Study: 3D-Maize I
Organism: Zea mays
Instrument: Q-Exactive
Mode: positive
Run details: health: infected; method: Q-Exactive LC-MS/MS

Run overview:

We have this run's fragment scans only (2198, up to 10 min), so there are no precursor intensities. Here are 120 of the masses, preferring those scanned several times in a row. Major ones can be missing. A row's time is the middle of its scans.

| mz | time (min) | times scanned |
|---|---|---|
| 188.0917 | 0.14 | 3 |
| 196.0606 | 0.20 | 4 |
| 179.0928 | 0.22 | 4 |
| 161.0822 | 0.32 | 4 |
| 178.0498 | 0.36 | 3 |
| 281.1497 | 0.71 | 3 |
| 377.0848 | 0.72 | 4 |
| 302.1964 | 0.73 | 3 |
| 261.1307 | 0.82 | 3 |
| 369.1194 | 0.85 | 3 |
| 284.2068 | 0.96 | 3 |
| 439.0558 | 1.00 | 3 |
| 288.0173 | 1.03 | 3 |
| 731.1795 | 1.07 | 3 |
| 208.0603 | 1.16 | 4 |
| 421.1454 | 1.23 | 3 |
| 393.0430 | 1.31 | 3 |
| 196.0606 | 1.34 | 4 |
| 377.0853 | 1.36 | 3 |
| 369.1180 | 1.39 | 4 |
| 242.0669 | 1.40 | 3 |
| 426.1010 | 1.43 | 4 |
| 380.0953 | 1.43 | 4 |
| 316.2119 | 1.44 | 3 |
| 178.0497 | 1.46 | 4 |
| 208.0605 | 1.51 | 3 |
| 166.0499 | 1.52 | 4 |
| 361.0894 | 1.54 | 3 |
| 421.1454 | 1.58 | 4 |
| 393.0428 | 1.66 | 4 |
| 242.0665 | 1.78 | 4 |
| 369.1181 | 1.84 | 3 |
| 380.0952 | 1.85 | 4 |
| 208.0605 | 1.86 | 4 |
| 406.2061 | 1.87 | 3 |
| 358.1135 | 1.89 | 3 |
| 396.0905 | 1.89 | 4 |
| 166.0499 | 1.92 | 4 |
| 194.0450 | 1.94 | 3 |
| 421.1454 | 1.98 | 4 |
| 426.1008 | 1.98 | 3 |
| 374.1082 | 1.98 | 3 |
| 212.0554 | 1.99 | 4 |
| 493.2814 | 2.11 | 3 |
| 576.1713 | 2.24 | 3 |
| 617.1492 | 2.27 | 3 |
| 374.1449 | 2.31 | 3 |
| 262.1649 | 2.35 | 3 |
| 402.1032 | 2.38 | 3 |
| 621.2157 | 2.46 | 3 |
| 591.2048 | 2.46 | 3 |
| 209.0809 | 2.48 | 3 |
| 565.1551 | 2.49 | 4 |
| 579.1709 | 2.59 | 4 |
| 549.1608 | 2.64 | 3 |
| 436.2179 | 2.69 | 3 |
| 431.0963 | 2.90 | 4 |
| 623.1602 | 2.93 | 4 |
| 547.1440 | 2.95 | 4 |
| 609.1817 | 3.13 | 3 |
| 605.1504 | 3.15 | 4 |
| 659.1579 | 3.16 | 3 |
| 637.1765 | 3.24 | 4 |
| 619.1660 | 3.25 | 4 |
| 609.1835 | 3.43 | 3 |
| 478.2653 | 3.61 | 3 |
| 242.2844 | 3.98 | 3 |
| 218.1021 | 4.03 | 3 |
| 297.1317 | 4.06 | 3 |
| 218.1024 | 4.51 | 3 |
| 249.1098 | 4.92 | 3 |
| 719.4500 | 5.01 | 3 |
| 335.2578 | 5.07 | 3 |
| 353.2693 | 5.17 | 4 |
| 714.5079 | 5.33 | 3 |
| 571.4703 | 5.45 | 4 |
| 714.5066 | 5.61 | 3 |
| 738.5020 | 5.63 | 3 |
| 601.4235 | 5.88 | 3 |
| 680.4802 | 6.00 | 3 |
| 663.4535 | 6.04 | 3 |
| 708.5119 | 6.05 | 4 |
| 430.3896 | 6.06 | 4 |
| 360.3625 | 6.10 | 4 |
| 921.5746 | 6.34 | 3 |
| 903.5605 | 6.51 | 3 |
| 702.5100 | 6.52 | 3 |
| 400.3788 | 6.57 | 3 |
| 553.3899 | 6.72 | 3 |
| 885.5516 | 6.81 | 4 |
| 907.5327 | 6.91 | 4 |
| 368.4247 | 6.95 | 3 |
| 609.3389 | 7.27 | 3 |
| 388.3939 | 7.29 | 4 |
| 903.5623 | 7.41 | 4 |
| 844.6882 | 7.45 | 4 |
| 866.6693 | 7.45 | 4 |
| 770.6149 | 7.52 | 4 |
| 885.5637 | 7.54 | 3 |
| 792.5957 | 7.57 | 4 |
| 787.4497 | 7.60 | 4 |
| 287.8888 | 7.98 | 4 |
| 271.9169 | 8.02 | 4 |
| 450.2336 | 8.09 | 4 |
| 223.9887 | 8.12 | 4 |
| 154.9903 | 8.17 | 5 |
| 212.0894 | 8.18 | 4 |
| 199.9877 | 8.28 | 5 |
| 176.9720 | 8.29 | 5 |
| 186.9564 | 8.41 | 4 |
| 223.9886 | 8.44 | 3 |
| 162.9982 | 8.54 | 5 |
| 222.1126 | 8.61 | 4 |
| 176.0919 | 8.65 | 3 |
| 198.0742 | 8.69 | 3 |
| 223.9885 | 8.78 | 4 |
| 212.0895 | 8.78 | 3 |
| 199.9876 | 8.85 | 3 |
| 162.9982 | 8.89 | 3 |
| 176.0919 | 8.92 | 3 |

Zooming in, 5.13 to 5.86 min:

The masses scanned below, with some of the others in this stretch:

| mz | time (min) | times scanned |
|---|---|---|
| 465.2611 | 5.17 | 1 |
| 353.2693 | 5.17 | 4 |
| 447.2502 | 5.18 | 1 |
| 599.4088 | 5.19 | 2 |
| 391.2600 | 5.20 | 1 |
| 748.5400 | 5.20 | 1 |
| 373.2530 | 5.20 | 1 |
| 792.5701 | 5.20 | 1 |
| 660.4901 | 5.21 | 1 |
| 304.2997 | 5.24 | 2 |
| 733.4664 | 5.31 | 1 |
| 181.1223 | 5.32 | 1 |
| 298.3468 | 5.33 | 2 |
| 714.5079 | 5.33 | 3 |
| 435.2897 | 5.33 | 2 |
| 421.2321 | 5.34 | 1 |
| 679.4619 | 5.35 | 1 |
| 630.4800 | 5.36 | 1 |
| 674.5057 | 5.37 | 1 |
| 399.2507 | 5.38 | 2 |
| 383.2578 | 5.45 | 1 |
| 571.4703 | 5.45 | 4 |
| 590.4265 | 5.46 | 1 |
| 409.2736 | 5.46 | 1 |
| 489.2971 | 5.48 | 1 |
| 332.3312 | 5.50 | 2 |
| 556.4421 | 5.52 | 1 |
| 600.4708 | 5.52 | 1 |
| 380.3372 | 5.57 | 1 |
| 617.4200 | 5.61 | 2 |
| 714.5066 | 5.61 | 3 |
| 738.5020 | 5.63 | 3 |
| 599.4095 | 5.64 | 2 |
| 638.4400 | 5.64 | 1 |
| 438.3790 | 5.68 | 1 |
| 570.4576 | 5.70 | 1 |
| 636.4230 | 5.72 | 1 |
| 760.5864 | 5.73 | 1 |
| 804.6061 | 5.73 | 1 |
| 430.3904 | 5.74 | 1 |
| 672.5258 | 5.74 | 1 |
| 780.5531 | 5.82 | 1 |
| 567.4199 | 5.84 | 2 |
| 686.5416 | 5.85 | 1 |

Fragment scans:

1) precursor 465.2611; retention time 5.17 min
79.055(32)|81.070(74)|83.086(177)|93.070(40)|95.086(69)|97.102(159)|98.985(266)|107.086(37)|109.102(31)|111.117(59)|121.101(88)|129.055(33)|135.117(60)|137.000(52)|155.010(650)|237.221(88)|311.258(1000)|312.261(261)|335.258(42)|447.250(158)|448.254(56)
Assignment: Tentative composition C22H42O8P+.
Peak assignments: 81.070 = C6H9+; 83.086 = C6H11+; 95.086 = C7H11+; 97.102 = C7H13+; 98.985 = H4O4P+; 111.117 = C8H15+; 121.101 = C9H13+; 135.117 = C10H15+; 137.000 = C3H6O4P+; 155.010 = C3H8O5P+; 237.221 = C16H29O+; 311.258 = C19H35O3+; 335.258 = C21H35O3+; 447.250 = C22H40O7P+ (H2O lost)

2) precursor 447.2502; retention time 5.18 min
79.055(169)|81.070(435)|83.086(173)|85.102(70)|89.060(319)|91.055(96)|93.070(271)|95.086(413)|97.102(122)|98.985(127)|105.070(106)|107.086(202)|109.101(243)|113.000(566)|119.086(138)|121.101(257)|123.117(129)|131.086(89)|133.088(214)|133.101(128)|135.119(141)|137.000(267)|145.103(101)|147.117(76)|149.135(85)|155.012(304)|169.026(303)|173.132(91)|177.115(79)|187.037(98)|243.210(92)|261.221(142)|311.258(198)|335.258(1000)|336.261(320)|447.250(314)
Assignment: C22H40O7P+; most likely C22H39O7P as [M+H]+. No structure assigned. This ion alone may not settle the call.
Peak assignments: 79.055 = C6H7+; 81.070 = C6H9+; 83.086 = C6H11+; 89.060 = C4H9O2+; 91.055 = C7H7+; 93.070 = C7H9+; 95.086 = C7H11+; 97.102 = C7H13+; 98.985 = H4O4P+; 105.070 = C8H9+; 107.086 = C8H11+; 109.101 = C8H13+; 113.000 = CH6O4P+; 119.086 = C9H11+; 121.101 = C9H13+; 123.117 = C9H15+; 131.086 = C10H11+; 133.101 = C10H13+; 137.000 = C3H6O4P+; 147.117 = C11H15+; 169.026 = C4H10O5P+; 173.132 = C13H17+; 187.037 = C4H12O6P+; 261.221 = C18H29O+; 311.258 = C19H35O3+; 335.258 = C21H35O3+; 447.250 = C22H40O7P+ precursor

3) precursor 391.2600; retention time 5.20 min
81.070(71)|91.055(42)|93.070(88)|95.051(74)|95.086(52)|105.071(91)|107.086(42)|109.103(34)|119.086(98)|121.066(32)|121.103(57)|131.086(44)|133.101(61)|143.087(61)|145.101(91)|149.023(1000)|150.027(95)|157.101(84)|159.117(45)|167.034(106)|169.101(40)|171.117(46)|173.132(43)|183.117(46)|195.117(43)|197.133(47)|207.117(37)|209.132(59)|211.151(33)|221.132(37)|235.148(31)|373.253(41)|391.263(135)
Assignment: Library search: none. No confident formula. By mass alone: 157.101 C12H13+, 145.101 C11H13+, 133.101 C10H13+, 119.086 C9H11+, 95.086 C7H11+, 93.070 C7H9+, 81.070 C6H9+.

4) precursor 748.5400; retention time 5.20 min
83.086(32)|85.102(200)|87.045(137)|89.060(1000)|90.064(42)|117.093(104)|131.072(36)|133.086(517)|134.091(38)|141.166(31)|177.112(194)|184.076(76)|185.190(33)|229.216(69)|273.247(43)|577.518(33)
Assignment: Tentative composition C36H78NO14+.
Peak assignments: 85.102 = C6H13+; 87.045 = C4H7O2+; 89.060 = C4H9O2+; 133.086 = C6H13O3+; 177.112 = C8H17O4+; 184.076 = C12H10NO+; 229.216 = C14H29O2+
Candidates for C36H74O14 [M+NH4]+, with the chance of each: CCCCCCCCCCOCCOCCOCCOCCOCCOCCOCCOCCOCCOCCOCCOCCOCCO (34%); not listed (66%)

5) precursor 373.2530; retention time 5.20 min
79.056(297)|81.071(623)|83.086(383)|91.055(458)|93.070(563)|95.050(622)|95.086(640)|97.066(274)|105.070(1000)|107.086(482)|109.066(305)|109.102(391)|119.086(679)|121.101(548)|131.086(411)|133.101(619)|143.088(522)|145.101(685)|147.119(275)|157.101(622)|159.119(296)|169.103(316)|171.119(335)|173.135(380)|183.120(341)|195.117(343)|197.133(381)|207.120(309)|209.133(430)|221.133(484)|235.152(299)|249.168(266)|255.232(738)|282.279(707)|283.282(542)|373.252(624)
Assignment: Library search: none. No confident formula. By mass alone: 157.101 C12H13+, 145.101 C11H13+, 133.101 C10H13+, 131.086 C10H11+, 121.101 C9H13+, 119.086 C9H11+, 109.102 C8H13+, 107.086 C8H11+, 105.070 C8H9+, 95.086 C7H11+, 95.050 C6H7O+, 93.070 C7H9+, 91.055 C7H7+, 83.086 C6H11+, 81.071 C6H9+. Often a marker: 91.055 (benzyl or tropylium); isomers are possible.

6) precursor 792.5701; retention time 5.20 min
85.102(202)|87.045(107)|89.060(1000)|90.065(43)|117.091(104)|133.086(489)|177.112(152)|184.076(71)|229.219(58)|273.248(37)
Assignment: [M+NH4]+ of C38H78O15; a weak lead is CCCCCCCCCCOCCOCCOCCOCCOCCOCCOCCOCCOCCOCCOCCOCCOCCOCCO or something close to it. This scan alone may not settle the call.
Peak assignments: 85.102 = C6H13+; 87.045 = C4H7O2+; 89.060 = C4H9O2+; 117.091 = C6H13O2+; 133.086 = C6H13O3+; 177.112 = C8H17O4+; 184.076 = C12H10NO+

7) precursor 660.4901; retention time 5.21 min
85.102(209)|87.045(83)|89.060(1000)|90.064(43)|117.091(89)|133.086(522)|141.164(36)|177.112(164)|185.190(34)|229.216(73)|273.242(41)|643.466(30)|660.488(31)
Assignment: [M+NH4]+ of C32H66O12; a weak lead is CCCCCCCCCCOCCOCCOCCOCCOCCOCCOCCOCCOCCOCCOCCO or something close to it.
Peak assignments: 85.102 = C6H13+; 87.045 = C4H7O2+; 89.060 = C4H9O2+; 117.091 = C6H13O2+; 133.086 = C6H13O3+; 177.112 = C8H17O4+; 229.216 = C14H29O2+; 273.242 = C16H33O3+; 660.488 = C32H70NO12+ precursor

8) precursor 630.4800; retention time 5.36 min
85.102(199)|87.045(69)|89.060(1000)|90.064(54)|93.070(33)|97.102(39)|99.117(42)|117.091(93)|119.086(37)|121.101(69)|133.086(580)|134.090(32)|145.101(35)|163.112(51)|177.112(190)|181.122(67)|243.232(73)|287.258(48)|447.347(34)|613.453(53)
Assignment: Tentative composition C31H68NO11+. Class: Organooxygen compounds.
Peak assignments: 85.102 = C6H13+; 87.045 = C4H7O2+; 89.060 = C4H9O2+; 99.117 = C7H15+; 117.091 = C6H13O2+; 121.101 = C9H13+; 133.086 = C6H13O3+; 163.112 = C11H15O+; 177.112 = C8H17O4+; 181.122 = C11H17O2+; 243.232 = C15H31O2+; 287.258 = C17H35O3+; 613.453 = C31H65O11+ (NH3 lost)

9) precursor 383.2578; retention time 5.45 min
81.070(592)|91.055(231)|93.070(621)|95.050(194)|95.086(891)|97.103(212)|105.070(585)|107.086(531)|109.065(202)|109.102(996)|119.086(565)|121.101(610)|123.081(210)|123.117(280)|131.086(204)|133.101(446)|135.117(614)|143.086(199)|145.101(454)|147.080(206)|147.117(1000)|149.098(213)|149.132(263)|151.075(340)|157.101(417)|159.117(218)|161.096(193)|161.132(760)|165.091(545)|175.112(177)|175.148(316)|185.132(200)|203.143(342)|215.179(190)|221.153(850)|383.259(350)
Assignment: Ion formula C25H35O3+; adduct and structure open.
Peak assignments: 81.070 = C6H9+; 91.055 = C7H7+; 93.070 = C7H9+; 95.050 = C6H7O+; 95.086 = C7H11+; 105.070 = C8H9+; 107.086 = C8H11+; 109.065 = C7H9O+; 109.102 = C8H13+; 119.086 = C9H11+; 121.101 = C9H13+; 123.081 = C8H11O+; 123.117 = C9H15+; 131.086 = C10H11+; 133.101 = C10H13+; 135.117 = C10H15+; 143.086 = C11H11+; 145.101 = C11H13+; 147.080 = C10H11O+; 147.117 = C11H15+; 149.132 = C11H17+; 151.075 = C9H11O2+; 157.101 = C12H13+; 159.117 = C12H15+; 161.096 = C11H13O+; 161.132 = C12H17+; 165.091 = C10H13O2+; 175.112 = C12H15O+; 175.148 = C13H19+; 185.132 = C14H17+; 203.143 = C14H19O+; 215.179 = C16H23+; 221.153 = C14H21O2+; 383.259 = C25H35O3+ precursor

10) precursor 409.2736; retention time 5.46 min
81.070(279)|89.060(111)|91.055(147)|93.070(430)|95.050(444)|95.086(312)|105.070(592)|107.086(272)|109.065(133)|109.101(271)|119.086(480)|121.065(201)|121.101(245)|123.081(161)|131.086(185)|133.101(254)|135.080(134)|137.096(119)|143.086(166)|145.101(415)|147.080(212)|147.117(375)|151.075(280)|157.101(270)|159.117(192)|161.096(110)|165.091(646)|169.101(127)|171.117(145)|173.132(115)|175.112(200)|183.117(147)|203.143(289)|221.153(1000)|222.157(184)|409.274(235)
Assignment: Ion formula C27H37O3+; adduct and structure open.
Peak assignments: 81.070 = C6H9+; 91.055 = C7H7+; 93.070 = C7H9+; 95.050 = C6H7O+; 95.086 = C7H11+; 105.070 = C8H9+; 107.086 = C8H11+; 109.065 = C7H9O+; 109.101 = C8H13+; 119.086 = C9H11+; 121.065 = C8H9O+; 121.101 = C9H13+; 123.081 = C8H11O+; 131.086 = C10H11+; 133.101 = C10H13+; 135.080 = C9H11O+; 137.096 = C9H13O+; 143.086 = C11H11+; 145.101 = C11H13+; 147.080 = C10H11O+; 147.117 = C11H15+; 151.075 = C9H11O2+; 157.101 = C12H13+; 159.117 = C12H15+; 161.096 = C11H13O+; 165.091 = C10H13O2+; 169.101 = C13H13+; 171.117 = C13H15+; 173.132 = C13H17+; 175.112 = C12H15O+; 183.117 = C14H15+; 203.143 = C14H19O+; 221.153 = C14H21O2+; 409.274 = C27H37O3+ precursor

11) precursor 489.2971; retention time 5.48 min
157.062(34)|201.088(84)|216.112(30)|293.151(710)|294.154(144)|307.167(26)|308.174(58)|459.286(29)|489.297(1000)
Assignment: C30H42NaO4+; most likely C30H42O4 as [M+Na]+. No structure assigned.
Peak assignments: 157.062 = C9H10NaO+; 201.088 = C11H14NaO2+; 293.151 = C18H22NaO2+; 459.286 = C29H40NaO3+ (CH2O lost); 489.297 = C30H42NaO4+ precursor

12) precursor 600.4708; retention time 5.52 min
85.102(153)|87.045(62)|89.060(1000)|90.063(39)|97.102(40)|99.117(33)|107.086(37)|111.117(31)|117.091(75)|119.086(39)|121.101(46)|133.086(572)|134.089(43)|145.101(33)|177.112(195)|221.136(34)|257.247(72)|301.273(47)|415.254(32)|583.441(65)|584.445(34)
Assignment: Tentative: Polidocanol (C30H62O10, [M+NH4]+), CCCCCCCCCCCCOCCOCCOCCOCCOCCOCCOCCOCCOCCO, or a close isomer. Chain isomers are possible.
Peak assignments: 85.102 = C6H13+; 87.045 = C4H7O2+; 89.060 = C4H9O2+; 97.102 = C7H13+; 99.117 = C7H15+; 111.117 = C8H15+; 117.091 = C6H13O2+; 133.086 = C6H13O3+; 177.112 = C8H17O4+; 257.247 = C16H33O2+; 301.273 = C18H37O3+; 415.254 = C18H39O10+; 583.441 = C30H63O10+ (NH3 lost)

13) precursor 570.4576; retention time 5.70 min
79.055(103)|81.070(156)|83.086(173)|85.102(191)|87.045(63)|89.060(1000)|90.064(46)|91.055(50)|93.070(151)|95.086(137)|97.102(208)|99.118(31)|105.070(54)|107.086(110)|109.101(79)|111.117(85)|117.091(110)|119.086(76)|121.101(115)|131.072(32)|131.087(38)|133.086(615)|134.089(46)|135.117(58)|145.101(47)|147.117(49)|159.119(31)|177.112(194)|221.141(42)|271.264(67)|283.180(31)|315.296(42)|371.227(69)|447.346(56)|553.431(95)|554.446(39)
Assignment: C29H64NO9+; most likely C29H60O9 as [M+NH4]+. No structure assigned.
Peak assignments: 79.055 = C6H7+; 81.070 = C6H9+; 83.086 = C6H11+; 85.102 = C6H13+; 89.060 = C4H9O2+; 91.055 = C7H7+; 93.070 = C7H9+; 95.086 = C7H11+; 97.102 = C7H13+; 105.070 = C8H9+; 107.086 = C8H11+; 109.101 = C8H13+; 111.117 = C8H15+; 117.091 = C6H13O2+; 119.086 = C9H11+; 121.101 = C9H13+; 133.086 = C6H13O3+; 135.117 = C10H15+; 145.101 = C11H13+; 147.117 = C11H15+; 177.112 = C8H17O4+; 271.264 = C17H35O2+; 371.227 = C16H35O9+; 553.431 = C29H61O9+ (NH3 lost)
Candidates for C29H60O9 [M+NH4]+, with the chance of each: CCCCCCCCCCCCCOCCOCCOCCOCCOCCOCCOCCOCCO (43%); CC(C)CCCCCCCCCCOCCOCCOCCOCCOCCOCCOCCOCCO (13%); not listed (44%)

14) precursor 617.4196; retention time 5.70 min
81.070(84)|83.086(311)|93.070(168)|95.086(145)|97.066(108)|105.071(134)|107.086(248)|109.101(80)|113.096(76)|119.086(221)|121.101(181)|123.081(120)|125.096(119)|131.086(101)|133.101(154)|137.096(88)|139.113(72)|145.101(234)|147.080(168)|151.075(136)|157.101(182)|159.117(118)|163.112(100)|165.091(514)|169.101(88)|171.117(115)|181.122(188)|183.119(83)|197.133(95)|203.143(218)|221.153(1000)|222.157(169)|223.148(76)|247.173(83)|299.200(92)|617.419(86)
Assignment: C40H57O5+; most likely C40H56O5 as [M+H]+. No structure assigned.
Peak assignments: 81.070 = C6H9+; 83.086 = C6H11+; 93.070 = C7H9+; 95.086 = C7H11+; 107.086 = C8H11+; 109.101 = C8H13+; 113.096 = C7H13O+; 119.086 = C9H11+; 121.101 = C9H13+; 123.081 = C8H11O+; 125.096 = C8H13O+; 131.086 = C10H11+; 133.101 = C10H13+; 137.096 = C9H13O+; 145.101 = C11H13+; 147.080 = C10H11O+; 151.075 = C9H11O2+; 157.101 = C12H13+; 159.117 = C12H15+; 163.112 = C11H15O+; 165.091 = C10H13O2+; 169.101 = C13H13+; 171.117 = C13H15+; 181.122 = C11H17O2+; 197.133 = C15H17+; 203.143 = C14H19O+; 221.153 = C14H21O2+; 223.148 = C17H19+; 299.200 = C20H27O2+; 617.419 = C40H57O5+ precursor

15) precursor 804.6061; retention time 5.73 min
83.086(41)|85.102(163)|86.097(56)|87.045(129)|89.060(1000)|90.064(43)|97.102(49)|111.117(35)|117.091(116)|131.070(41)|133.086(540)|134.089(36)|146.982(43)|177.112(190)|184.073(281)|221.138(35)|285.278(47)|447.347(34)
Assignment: C40H86NO14+; most likely C40H82O14 as [M+NH4]+. No structure assigned.
Peak assignments: 83.086 = C6H11+; 85.102 = C6H13+; 87.045 = C4H7O2+; 89.060 = C4H9O2+; 97.102 = C7H13+; 117.091 = C6H13O2+; 131.070 = C6H11O3+; 133.086 = C6H13O3+; 177.112 = C8H17O4+; 285.278 = C18H37O2+
Candidates for C40H82O14 [M+NH4]+, with the chance of each: CCCCCCCCCCCCCCOCCOCCOCCOCCOCCOCCOCCOCCOCCOCCOCCOCCOCCO (49%); not listed (51%)

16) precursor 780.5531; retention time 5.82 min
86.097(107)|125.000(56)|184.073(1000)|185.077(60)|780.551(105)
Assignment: PC 36:5, C44H78NO8P, [M+H]+; phosphatidylcholine by its class-specific fragments.
Peak assignments: 86.097 = C5H12N+; 125.000 = C2H6O4P+; 184.073 = C5H15NO4P+; 780.551 = C44H79NO8P+ precursor

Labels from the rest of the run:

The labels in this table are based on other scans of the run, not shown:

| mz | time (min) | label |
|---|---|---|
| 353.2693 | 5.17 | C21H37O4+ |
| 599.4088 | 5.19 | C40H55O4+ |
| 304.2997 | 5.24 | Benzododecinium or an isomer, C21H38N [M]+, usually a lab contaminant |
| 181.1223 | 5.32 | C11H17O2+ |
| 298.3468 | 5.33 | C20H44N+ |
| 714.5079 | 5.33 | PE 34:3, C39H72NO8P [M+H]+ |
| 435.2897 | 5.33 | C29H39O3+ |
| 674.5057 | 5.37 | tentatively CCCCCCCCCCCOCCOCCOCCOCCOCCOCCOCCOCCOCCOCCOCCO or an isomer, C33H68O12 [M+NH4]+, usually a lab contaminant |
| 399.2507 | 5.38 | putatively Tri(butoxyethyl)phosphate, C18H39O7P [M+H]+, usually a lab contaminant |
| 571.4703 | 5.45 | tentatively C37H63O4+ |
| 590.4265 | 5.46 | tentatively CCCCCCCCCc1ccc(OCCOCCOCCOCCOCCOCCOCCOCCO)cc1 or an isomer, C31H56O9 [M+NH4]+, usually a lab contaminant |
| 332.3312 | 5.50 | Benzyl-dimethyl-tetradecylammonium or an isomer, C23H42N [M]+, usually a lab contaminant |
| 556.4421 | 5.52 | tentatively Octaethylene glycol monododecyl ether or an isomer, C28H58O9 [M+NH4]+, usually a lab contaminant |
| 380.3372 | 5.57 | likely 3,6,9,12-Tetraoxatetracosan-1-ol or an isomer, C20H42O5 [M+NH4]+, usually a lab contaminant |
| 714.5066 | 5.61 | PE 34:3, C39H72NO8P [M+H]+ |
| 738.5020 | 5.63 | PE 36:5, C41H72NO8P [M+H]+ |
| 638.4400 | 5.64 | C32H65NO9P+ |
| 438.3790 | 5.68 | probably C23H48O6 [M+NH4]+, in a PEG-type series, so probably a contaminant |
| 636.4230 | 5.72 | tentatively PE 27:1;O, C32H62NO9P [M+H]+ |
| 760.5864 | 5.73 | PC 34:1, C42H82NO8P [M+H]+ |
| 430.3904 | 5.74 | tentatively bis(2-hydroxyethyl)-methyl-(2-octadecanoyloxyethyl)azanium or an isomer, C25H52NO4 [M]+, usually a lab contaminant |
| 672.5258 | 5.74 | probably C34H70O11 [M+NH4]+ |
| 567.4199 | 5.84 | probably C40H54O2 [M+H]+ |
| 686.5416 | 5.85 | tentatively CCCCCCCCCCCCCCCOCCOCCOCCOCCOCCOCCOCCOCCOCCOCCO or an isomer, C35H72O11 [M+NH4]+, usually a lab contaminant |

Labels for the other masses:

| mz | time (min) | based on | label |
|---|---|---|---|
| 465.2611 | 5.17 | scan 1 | tentatively C22H42O8P+ |
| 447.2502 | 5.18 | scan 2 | probably C22H39O7P [M+H]+ |
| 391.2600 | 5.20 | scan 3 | unlabelled |
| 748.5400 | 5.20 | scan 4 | tentatively C36H78NO14+ |
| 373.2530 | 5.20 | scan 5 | unlabelled |
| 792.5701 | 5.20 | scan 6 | tentatively CCCCCCCCCCOCCOCCOCCOCCOCCOCCOCCOCCOCCOCCOCCOCCOCCOCCO or an isomer, C38H78O15 [M+NH4]+, usually a lab contaminant |
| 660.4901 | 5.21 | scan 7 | tentatively CCCCCCCCCCOCCOCCOCCOCCOCCOCCOCCOCCOCCOCCOCCO or an isomer, C32H66O12 [M+NH4]+, usually a lab contaminant |
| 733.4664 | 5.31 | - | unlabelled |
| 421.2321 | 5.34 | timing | probably [M+Na]+ of the molecule that gives 399.2507 (putatively Tri(butoxyethyl)phosphate), usually a lab contaminant |
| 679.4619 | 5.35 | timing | probably [M+Na]+ of the molecule that gives 674.5057 (C33H68O12), usually a lab contaminant |
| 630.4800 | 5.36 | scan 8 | tentatively C31H68NO11+, in a PEG-type series, so probably a contaminant |
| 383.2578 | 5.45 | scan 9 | C25H35O3+ |
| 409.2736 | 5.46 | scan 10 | C27H37O3+ |
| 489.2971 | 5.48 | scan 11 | probably C30H42O4 [M+Na]+ |
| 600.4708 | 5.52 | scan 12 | tentatively Polidocanol or an isomer, C30H62O10 [M+NH4]+, usually a lab contaminant |
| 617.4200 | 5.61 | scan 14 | probably C40H56O5 [M+H]+ |
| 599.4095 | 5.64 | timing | probably [M+H-H2O]+ of the molecule that gives 617.4200 (C40H56O5) |
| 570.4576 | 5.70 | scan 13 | probably C29H60O9 [M+NH4]+, in a PEG-type series, so probably a contaminant |
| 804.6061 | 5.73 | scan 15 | probably C40H82O14 [M+NH4]+ |
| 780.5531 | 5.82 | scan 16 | PC 36:5, C44H78NO8P [M+H]+ |

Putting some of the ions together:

- At 5.37 min, 2 masses probably come from one molecule, tentatively CCCCCCCCCCCOCCOCCOCCOCCOCCOCCOCCOCCOCCOCCOCCO or an isomer (C33H68O12), usually a lab contaminant: 674.5057 [M+NH4]+ and 679.4619 [M+Na]+.
- At 5.38 min, 2 masses probably come from one molecule, putatively Tri(butoxyethyl)phosphate (C18H39O7P), usually a lab contaminant: 399.2507 [M+H]+ and 421.2321 [M+Na]+.
- At 5.61 min, 2 masses probably come from one molecule, C40H56O5: 617.4200 [M+H]+ and 599.4095 [M+H-H2O]+.